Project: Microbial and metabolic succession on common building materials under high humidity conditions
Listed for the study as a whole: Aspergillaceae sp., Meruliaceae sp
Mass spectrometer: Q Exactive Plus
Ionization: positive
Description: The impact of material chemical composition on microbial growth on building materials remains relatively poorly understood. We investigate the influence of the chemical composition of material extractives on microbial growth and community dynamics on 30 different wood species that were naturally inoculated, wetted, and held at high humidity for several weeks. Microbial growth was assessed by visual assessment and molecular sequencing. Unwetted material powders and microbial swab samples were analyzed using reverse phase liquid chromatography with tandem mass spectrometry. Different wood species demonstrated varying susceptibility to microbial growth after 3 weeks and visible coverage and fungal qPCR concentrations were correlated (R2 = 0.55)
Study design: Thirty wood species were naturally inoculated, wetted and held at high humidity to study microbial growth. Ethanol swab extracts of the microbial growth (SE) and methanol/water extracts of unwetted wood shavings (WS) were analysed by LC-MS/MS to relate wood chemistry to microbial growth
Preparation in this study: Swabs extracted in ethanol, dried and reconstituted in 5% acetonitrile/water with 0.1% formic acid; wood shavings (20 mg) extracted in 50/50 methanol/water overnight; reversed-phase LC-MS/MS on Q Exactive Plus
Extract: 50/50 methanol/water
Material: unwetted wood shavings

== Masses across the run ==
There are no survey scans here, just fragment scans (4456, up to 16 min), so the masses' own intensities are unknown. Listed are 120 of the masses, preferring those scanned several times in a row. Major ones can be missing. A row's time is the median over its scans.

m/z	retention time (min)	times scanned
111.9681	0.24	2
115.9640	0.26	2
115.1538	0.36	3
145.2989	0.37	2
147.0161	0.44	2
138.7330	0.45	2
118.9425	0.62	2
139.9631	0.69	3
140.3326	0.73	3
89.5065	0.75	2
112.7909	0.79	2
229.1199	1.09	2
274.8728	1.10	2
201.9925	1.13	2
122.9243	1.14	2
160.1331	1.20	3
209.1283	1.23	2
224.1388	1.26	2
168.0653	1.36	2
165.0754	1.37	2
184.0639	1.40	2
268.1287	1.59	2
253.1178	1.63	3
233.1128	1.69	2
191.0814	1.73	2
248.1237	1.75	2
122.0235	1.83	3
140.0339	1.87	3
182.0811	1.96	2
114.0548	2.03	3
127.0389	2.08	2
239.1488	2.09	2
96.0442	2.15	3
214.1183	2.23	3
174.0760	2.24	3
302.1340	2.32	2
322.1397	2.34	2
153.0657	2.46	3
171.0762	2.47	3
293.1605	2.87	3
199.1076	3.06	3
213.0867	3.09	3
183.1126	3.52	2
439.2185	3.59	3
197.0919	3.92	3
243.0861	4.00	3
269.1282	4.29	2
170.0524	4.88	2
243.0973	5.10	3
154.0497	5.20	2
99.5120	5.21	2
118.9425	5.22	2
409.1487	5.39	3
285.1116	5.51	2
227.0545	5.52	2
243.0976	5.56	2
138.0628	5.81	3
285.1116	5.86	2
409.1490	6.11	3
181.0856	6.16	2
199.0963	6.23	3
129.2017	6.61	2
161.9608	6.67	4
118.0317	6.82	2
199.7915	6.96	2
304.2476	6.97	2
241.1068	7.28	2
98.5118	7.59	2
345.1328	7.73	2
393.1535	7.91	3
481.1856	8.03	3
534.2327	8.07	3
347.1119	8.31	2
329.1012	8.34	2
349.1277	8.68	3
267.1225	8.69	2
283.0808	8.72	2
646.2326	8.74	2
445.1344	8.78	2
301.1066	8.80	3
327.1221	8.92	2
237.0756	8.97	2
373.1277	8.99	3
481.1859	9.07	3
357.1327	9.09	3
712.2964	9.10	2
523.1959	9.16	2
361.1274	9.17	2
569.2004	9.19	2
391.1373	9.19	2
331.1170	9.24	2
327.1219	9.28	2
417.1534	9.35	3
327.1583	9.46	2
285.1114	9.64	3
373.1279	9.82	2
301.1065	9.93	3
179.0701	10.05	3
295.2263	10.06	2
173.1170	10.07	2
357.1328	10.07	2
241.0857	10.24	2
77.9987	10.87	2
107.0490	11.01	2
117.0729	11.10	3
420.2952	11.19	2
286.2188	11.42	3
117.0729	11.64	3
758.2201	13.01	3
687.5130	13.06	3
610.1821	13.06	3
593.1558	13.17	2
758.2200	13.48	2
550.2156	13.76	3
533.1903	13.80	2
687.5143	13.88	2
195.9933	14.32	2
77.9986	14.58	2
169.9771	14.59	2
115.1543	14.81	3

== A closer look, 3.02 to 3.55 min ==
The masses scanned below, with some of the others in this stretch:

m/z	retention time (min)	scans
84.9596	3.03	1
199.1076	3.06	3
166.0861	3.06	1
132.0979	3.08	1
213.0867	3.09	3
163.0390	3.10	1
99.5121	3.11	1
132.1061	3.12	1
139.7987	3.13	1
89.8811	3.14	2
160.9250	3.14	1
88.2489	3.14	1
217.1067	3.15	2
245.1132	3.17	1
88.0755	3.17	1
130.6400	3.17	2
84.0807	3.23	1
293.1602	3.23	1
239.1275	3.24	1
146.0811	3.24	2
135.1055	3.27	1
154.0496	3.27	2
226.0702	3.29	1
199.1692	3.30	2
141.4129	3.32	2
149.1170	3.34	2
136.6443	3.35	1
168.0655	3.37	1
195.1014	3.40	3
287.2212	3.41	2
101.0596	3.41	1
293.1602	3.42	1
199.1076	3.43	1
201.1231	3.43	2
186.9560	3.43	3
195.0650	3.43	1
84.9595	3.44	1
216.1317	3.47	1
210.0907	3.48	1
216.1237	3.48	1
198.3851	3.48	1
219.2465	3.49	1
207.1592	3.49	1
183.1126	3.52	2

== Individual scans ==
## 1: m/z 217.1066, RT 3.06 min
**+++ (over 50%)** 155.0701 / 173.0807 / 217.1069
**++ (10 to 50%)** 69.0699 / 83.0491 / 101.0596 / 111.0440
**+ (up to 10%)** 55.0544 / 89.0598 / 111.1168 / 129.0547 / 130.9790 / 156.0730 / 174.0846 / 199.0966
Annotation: The ion is C10H17O5+.
Annotated peaks: 55.0544 C4H7+; 69.0699 C5H9+; 83.0491 C5H7O+; 89.0598 C4H9O2+; 101.0596 C5H9O2+; 111.0440 C6H7O2+; 111.1168 C8H15+; 129.0547 C6H9O3+ (C4H8O2 lost); 155.0701 C8H11O3+ (C2H6O2 lost); 173.0807 C8H13O4+ (C2H4O lost); 199.0966 C10H15O4+ (H2O lost); 217.1069 C10H17O5+ precursor

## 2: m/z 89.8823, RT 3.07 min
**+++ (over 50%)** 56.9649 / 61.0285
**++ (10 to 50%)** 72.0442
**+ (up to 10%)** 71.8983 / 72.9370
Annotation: No confident match or formula.

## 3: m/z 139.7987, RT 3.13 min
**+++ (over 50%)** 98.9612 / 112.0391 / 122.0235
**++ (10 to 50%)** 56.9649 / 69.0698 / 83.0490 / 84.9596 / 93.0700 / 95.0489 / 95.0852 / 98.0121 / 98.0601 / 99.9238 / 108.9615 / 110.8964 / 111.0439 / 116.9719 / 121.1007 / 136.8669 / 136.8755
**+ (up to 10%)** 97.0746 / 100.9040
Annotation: Unknown.

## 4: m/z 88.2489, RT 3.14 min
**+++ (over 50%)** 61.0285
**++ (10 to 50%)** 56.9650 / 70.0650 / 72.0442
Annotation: Unassigned.

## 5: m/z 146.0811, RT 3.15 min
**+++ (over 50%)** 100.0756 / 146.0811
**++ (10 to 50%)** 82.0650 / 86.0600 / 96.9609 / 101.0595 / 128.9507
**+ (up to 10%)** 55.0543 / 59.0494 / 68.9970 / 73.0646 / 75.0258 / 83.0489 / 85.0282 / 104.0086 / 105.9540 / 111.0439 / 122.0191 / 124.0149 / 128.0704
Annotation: Likely formula C6H11NO3 ([M+H]+, ion C6H12NO3+). Likely class: Carboxylic acids and derivatives.
Annotated peaks: 55.0543 C4H7+ (C2H5NO3 lost); 59.0494 C3H7O+ (C3H5NO2 lost); 68.9970 C3HO2+; 73.0646 C4H9O+ (C2H3NO2 lost); 82.0650 C5H8N+ (CH2O2 + H2O lost); 83.0489 C5H7O+ (CH5NO2 lost); 85.0282 C4H5O2+ (C2H7NO lost); 86.0600 C4H8NO+ (C2H4O2 lost); 100.0756 C5H10NO+ (CH2O2 lost); 101.0595 C5H9O2+ (CH3NO lost); 111.0439 C6H7O2+ (H2O + NH3 lost); 128.0704 C6H10NO2+ (H2O lost); 146.0811 C6H12NO3+ precursor
Candidates for C6H11NO3 [M+H]+, with the chance of each: CN1CC(O)CC1C(=O)O 6%; O=C(O)C1CCC(O)CN1 6%; none of these 88%

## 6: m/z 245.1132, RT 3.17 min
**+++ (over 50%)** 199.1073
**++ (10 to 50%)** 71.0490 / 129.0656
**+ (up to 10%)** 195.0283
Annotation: Tentative composition C10H17N2O5+.
Annotated peaks: 71.0490 C4H7O+; 129.0656 C5H9N2O2+; 199.1073 C9H15N2O3+ (CH2O2 lost)

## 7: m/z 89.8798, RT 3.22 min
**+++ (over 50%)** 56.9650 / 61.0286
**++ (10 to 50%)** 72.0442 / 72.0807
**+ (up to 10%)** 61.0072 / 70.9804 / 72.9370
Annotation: Not annotated.

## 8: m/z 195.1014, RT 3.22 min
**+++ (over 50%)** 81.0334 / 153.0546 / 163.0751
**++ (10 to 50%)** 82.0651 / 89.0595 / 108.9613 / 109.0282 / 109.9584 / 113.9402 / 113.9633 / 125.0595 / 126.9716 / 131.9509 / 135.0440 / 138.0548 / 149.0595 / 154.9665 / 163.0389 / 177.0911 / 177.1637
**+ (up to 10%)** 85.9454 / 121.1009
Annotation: Likely formula C11H14O3 ([M+H]+, ion C11H15O3+).
Annotated peaks: 81.0334 C5H5O+; 109.0282 C6H5O2+ (C5H10O lost); 121.1009 C9H13+ (C2H2O3 lost); 125.0595 C7H9O2+ (C4H6O lost); 135.0440 C8H7O2+ (C3H8O lost); 149.0595 C9H9O2+ (C2H6O lost); 153.0546 C8H9O3+ (C3H6 lost); 163.0751 C10H11O2+ (CH4O lost); 177.0911 C11H13O2+ (H2O lost)

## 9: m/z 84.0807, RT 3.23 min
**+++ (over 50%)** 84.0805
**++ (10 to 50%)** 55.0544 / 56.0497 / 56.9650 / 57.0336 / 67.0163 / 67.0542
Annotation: The ion is C5H10N+.
Annotated peaks: 55.0544 C4H7+ (CH3N lost); 56.0497 C3H6N+ (C2H4 lost); 67.0542 C5H7+ (NH3 lost); 84.0805 C5H10N+ precursor

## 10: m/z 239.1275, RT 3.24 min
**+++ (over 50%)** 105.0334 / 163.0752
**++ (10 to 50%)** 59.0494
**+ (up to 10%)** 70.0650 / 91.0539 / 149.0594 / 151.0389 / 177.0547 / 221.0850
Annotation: Likely formula C13H18O4 ([M+H]+, ion C13H19O4+).
Annotated peaks: 59.0494 C3H7O+; 91.0539 C7H7+; 105.0334 C7H5O+; 149.0594 C9H9O2+ (C4H10O2 lost); 151.0389 C8H7O3+ (C5H12O lost); 163.0752 C10H11O2+ (C3H8O2 lost); 177.0547 C10H9O3+
Candidates for C13H18O4 [M+H]+, with the chance of each: 2-[2-(2-methoxyethoxy)ethoxy]-1-phenylethanone, COCCOCCOCC(=O)c1ccccc1 14%; 1-(2-hydroxypropoxy)propan-2-yl benzoate, CC(O)COCC(C)OC(=O)c1ccccc1 9%; none of these 77%

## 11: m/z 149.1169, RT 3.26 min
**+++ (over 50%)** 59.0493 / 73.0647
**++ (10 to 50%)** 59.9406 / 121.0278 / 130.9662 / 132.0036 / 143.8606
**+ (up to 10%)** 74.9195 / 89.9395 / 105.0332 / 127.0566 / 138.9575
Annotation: Likely formula C7H16O3 ([M+H]+, ion C7H17O3+). Likely class: Organooxygen compounds.
Annotated peaks: 59.0493 C3H7O+ (C4H10O2 lost); 73.0647 C4H9O+ (C3H8O2 lost)

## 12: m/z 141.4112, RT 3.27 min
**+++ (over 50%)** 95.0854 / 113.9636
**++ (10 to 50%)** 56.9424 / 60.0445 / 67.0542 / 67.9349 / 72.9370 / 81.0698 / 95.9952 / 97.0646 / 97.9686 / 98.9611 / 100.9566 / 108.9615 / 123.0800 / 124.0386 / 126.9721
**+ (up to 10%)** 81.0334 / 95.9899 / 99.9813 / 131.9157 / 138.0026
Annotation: Not annotated.

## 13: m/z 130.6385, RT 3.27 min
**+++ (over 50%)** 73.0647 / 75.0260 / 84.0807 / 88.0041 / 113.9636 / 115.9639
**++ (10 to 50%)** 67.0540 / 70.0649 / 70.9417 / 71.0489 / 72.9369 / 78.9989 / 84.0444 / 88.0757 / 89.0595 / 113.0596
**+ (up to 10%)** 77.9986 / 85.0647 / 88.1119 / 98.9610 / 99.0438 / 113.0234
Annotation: Not annotated.

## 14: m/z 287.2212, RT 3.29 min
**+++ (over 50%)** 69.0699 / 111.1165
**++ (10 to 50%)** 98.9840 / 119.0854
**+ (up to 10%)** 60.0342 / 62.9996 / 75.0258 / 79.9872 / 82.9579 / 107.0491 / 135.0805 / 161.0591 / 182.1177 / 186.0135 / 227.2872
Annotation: 2,2,4-Trimethyl-1,3-pentadienol diisobutyrate, CC(C)C(=O)OCC(C)(C)C(OC(=O)C(C)C)C(C)C; C16H30O4, [M+H]+. No standard was run.
Annotated peaks: 69.0699 C5H9+; 107.0491 C7H7O+; 111.1165 C8H15+; 119.0854 C9H11+; 135.0805 C9H11O+
Candidates for C16H30O4 [M+H]+, with the chance of each: 2,2,4-Trimethyl-1,3-pentadienol diisobutyrate, CC(C)C(=O)OCC(C)(C)C(OC(=O)C(C)C)C(C)C 93%; none of these 7%

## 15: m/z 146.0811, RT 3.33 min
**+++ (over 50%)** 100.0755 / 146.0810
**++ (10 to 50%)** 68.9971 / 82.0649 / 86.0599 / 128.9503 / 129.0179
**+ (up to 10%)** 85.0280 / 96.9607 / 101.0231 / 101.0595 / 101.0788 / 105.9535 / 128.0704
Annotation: Likely formula C6H11NO3 ([M+H]+, ion C6H12NO3+). Likely class: Carboxylic acids and derivatives.
Annotated peaks: 68.9971 C3HO2+; 82.0649 C5H8N+ (CH2O2 + H2O lost); 85.0280 C4H5O2+ (C2H7NO lost); 86.0599 C4H8NO+ (C2H4O2 lost); 100.0755 C5H10NO+ (CH2O2 lost); 101.0231 C4H5O3+ (C2H7N lost); 101.0595 C5H9O2+ (CH3NO lost); 128.0704 C6H10NO2+ (H2O lost); 146.0810 C6H12NO3+ precursor
Candidates for C6H11NO3 [M+H]+, with the chance of each: CN1CC(O)CC1C(=O)O 6%; O=C(O)C1CCC(O)CN1 6%; none of these 88%

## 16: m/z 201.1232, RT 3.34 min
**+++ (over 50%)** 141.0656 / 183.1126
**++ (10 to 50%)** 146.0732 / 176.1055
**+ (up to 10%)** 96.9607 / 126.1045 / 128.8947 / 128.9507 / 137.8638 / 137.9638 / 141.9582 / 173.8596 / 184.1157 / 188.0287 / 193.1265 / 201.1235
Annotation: Tentative composition C9H17N2O3+.
Annotated peaks: 141.0656 C6H9N2O2+ (C3H8O lost); 183.1126 C9H15N2O2+ (H2O lost); 201.1235 C9H17N2O3+ precursor

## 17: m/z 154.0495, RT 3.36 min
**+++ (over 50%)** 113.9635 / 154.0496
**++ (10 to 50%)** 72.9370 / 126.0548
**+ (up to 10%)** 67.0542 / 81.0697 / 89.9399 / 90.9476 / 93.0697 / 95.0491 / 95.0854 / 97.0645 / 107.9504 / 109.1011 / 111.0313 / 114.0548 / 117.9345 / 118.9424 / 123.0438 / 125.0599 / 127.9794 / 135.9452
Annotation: Likely formula C7H7NO3 ([M+H]+, ion C7H8NO3+).

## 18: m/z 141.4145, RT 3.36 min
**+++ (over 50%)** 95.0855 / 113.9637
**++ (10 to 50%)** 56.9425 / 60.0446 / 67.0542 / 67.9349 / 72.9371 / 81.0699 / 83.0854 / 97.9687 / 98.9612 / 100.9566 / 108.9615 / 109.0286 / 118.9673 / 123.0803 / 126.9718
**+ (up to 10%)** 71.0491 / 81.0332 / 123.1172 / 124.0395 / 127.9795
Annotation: Not annotated.

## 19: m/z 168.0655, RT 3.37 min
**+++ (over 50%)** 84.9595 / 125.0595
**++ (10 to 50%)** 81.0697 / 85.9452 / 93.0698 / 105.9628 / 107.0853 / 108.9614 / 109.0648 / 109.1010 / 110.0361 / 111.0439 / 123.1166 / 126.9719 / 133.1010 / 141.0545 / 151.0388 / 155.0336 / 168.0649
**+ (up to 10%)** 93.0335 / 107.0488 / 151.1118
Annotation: The ion is C8H10NO3+.
Annotated peaks: 81.0697 C6H9+ (C2HNO3 lost); 93.0335 C6H5O+ (C2H5NO2 lost); 93.0698 C7H9+ (CHNO3 lost); 107.0488 C7H7O+ (CH3NO2 lost); 109.0648 C7H9O+ (CHNO2 lost); 110.0361 C6H6O2+•; 111.0439 C6H7O2+ (C2H3NO lost); 125.0595 C7H9O2+ (HNCO lost); 141.0545 C7H9O3+ (HCN lost); 151.0388 C8H7O3+ (NH3 lost); 168.0649 C8H10NO3+ precursor

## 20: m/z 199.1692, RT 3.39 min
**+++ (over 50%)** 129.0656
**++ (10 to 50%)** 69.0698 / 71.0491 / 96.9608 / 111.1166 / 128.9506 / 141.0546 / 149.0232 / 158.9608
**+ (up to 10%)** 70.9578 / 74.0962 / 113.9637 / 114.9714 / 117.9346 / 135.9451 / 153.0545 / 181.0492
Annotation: Likely formula C12H22O2 ([M+H]+, ion C12H23O2+). Some main peaks are unassigned, so the spectrum may be mixed.

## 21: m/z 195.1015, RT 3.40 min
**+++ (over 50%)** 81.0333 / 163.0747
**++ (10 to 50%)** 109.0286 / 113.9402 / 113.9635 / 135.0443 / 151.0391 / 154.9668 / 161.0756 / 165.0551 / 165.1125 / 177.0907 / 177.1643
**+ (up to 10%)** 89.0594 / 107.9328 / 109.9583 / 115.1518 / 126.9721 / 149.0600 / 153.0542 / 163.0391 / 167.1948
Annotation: Likely formula C11H14O3 ([M+H]+, ion C11H15O3+).
Annotated peaks: 81.0333 C5H5O+; 109.0286 C6H5O2+ (C5H10O lost); 135.0443 C8H7O2+ (C3H8O lost); 149.0600 C9H9O2+ (C2H6O lost); 151.0391 C8H7O3+ (C3H8 lost); 153.0542 C8H9O3+ (C3H6 lost); 163.0747 C10H11O2+ (CH4O lost); 165.0551 C9H9O3+ (C2H6 lost); 177.0907 C11H13O2+ (H2O lost)

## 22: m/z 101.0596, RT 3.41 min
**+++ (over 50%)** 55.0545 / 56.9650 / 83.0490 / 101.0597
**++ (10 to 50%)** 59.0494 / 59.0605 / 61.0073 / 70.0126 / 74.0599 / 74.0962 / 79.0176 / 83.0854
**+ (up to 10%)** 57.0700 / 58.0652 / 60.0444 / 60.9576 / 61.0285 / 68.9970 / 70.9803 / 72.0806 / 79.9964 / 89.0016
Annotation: Likely formula C5H8O2 ([M+H]+, ion C5H9O2+).

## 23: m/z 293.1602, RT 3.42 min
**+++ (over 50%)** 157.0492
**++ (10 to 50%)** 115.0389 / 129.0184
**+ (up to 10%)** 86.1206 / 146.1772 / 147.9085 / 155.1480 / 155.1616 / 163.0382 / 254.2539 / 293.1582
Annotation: The ion is C14H21N4O3+. A better scan would help confirm this.

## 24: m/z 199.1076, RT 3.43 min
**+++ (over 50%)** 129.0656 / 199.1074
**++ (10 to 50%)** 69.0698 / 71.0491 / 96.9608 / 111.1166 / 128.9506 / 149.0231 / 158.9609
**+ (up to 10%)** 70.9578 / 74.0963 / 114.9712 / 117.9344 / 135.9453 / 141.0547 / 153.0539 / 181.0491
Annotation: Likely formula C9H14N2O3 ([M+H]+, ion C9H15N2O3+).
Annotated peaks: 69.0698 C5H9+; 71.0491 C4H7O+; 74.0963 C4H12N+; 111.1166 C8H15+ (CN2O3 lost); 129.0656 C5H9N2O2+ (C4H6O lost); 141.0547 C7H9O3+ (C2H6N2 lost); 153.0539 C8H9O3+ (CH6N2 lost); 199.1074 C9H15N2O3+ precursor

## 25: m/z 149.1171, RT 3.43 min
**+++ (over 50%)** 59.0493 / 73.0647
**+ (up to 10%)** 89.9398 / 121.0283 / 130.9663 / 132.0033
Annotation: Likely formula C7H16O3 ([M+H]+, ion C7H17O3+). Likely class: Organooxygen compounds.
Annotated peaks: 59.0493 C3H7O+ (C4H10O2 lost); 73.0647 C4H9O+ (C3H8O2 lost)

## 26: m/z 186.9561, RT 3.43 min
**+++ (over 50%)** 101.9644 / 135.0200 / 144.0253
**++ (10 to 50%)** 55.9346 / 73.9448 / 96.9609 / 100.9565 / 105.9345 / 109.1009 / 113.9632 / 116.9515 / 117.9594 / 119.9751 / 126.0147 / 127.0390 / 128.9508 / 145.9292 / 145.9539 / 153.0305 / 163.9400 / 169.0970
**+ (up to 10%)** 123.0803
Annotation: Reads as inorganic or metal-containing ion.

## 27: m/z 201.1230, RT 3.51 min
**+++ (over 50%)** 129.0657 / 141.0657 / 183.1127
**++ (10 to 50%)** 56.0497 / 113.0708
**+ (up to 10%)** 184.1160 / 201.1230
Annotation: Likely formula C9H16N2O3 ([M+H]+, ion C9H17N2O3+).
Annotated peaks: 56.0497 C3H6N+; 113.0708 C5H9N2O+ (C4H8O2 lost); 129.0657 C5H9N2O2+ (C4H8O lost); 141.0657 C6H9N2O2+ (C3H8O lost); 183.1127 C9H15N2O2+ (H2O lost); 201.1230 C9H17N2O3+ precursor

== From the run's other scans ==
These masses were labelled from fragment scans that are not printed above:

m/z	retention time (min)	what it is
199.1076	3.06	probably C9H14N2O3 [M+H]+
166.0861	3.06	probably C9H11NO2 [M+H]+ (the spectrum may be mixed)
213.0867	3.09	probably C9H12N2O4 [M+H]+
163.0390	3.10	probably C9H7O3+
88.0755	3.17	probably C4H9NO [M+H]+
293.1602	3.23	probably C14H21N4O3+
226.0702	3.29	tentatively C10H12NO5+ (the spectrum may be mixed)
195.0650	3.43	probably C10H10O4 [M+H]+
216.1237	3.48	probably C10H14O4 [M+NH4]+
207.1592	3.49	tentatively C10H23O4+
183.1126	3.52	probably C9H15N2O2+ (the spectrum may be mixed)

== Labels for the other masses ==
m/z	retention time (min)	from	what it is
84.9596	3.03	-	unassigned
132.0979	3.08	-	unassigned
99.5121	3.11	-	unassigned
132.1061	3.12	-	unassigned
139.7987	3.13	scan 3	unassigned
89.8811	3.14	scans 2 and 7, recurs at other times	unassigned (perhaps background, or a peak's tail)
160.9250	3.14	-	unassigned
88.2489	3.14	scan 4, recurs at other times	unassigned (perhaps background, or a peak's tail)
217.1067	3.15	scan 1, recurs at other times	C10H17O5+ (perhaps background, or a peak's tail)
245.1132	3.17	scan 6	tentatively C10H17N2O5+
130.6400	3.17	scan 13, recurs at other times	unassigned (perhaps background, or a peak's tail)
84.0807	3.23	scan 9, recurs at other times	C5H10N+ (perhaps background, or a peak's tail)
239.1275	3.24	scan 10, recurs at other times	probably C13H18O4 [M+H]+ (perhaps background, or a peak's tail)
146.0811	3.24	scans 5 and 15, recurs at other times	probably C6H11NO3 [M+H]+ (perhaps background, or a peak's tail)
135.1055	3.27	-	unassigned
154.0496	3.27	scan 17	probably C7H7NO3 [M+H]+
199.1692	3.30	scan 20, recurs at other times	probably C12H22O2 [M+H]+ (the spectrum may be mixed) (perhaps background, or a peak's tail)
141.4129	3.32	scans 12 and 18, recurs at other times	unassigned (perhaps background, or a peak's tail)
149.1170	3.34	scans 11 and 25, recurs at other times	probably C7H16O3 [M+H]+ (perhaps background, or a peak's tail)
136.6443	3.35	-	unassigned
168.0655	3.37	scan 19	C8H10NO3+
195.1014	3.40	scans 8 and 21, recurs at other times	probably C11H14O3 [M+H]+ (perhaps background, or a peak's tail)
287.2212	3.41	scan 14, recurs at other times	2,2,4-Trimethyl-1,3-pentadienol diisobutyrate, C16H30O4 [M+H]+, usually a lab contaminant (perhaps background, or a peak's tail)
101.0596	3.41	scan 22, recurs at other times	probably C5H8O2 [M+H]+ (perhaps background, or a peak's tail)
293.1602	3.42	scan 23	probably C14H21N4O3+
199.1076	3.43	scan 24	probably C9H14N2O3 [M+H]+
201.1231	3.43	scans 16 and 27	probably C9H16N2O3 [M+H]+
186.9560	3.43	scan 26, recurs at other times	probably an inorganic or metal-containing ion (perhaps background, or a peak's tail)
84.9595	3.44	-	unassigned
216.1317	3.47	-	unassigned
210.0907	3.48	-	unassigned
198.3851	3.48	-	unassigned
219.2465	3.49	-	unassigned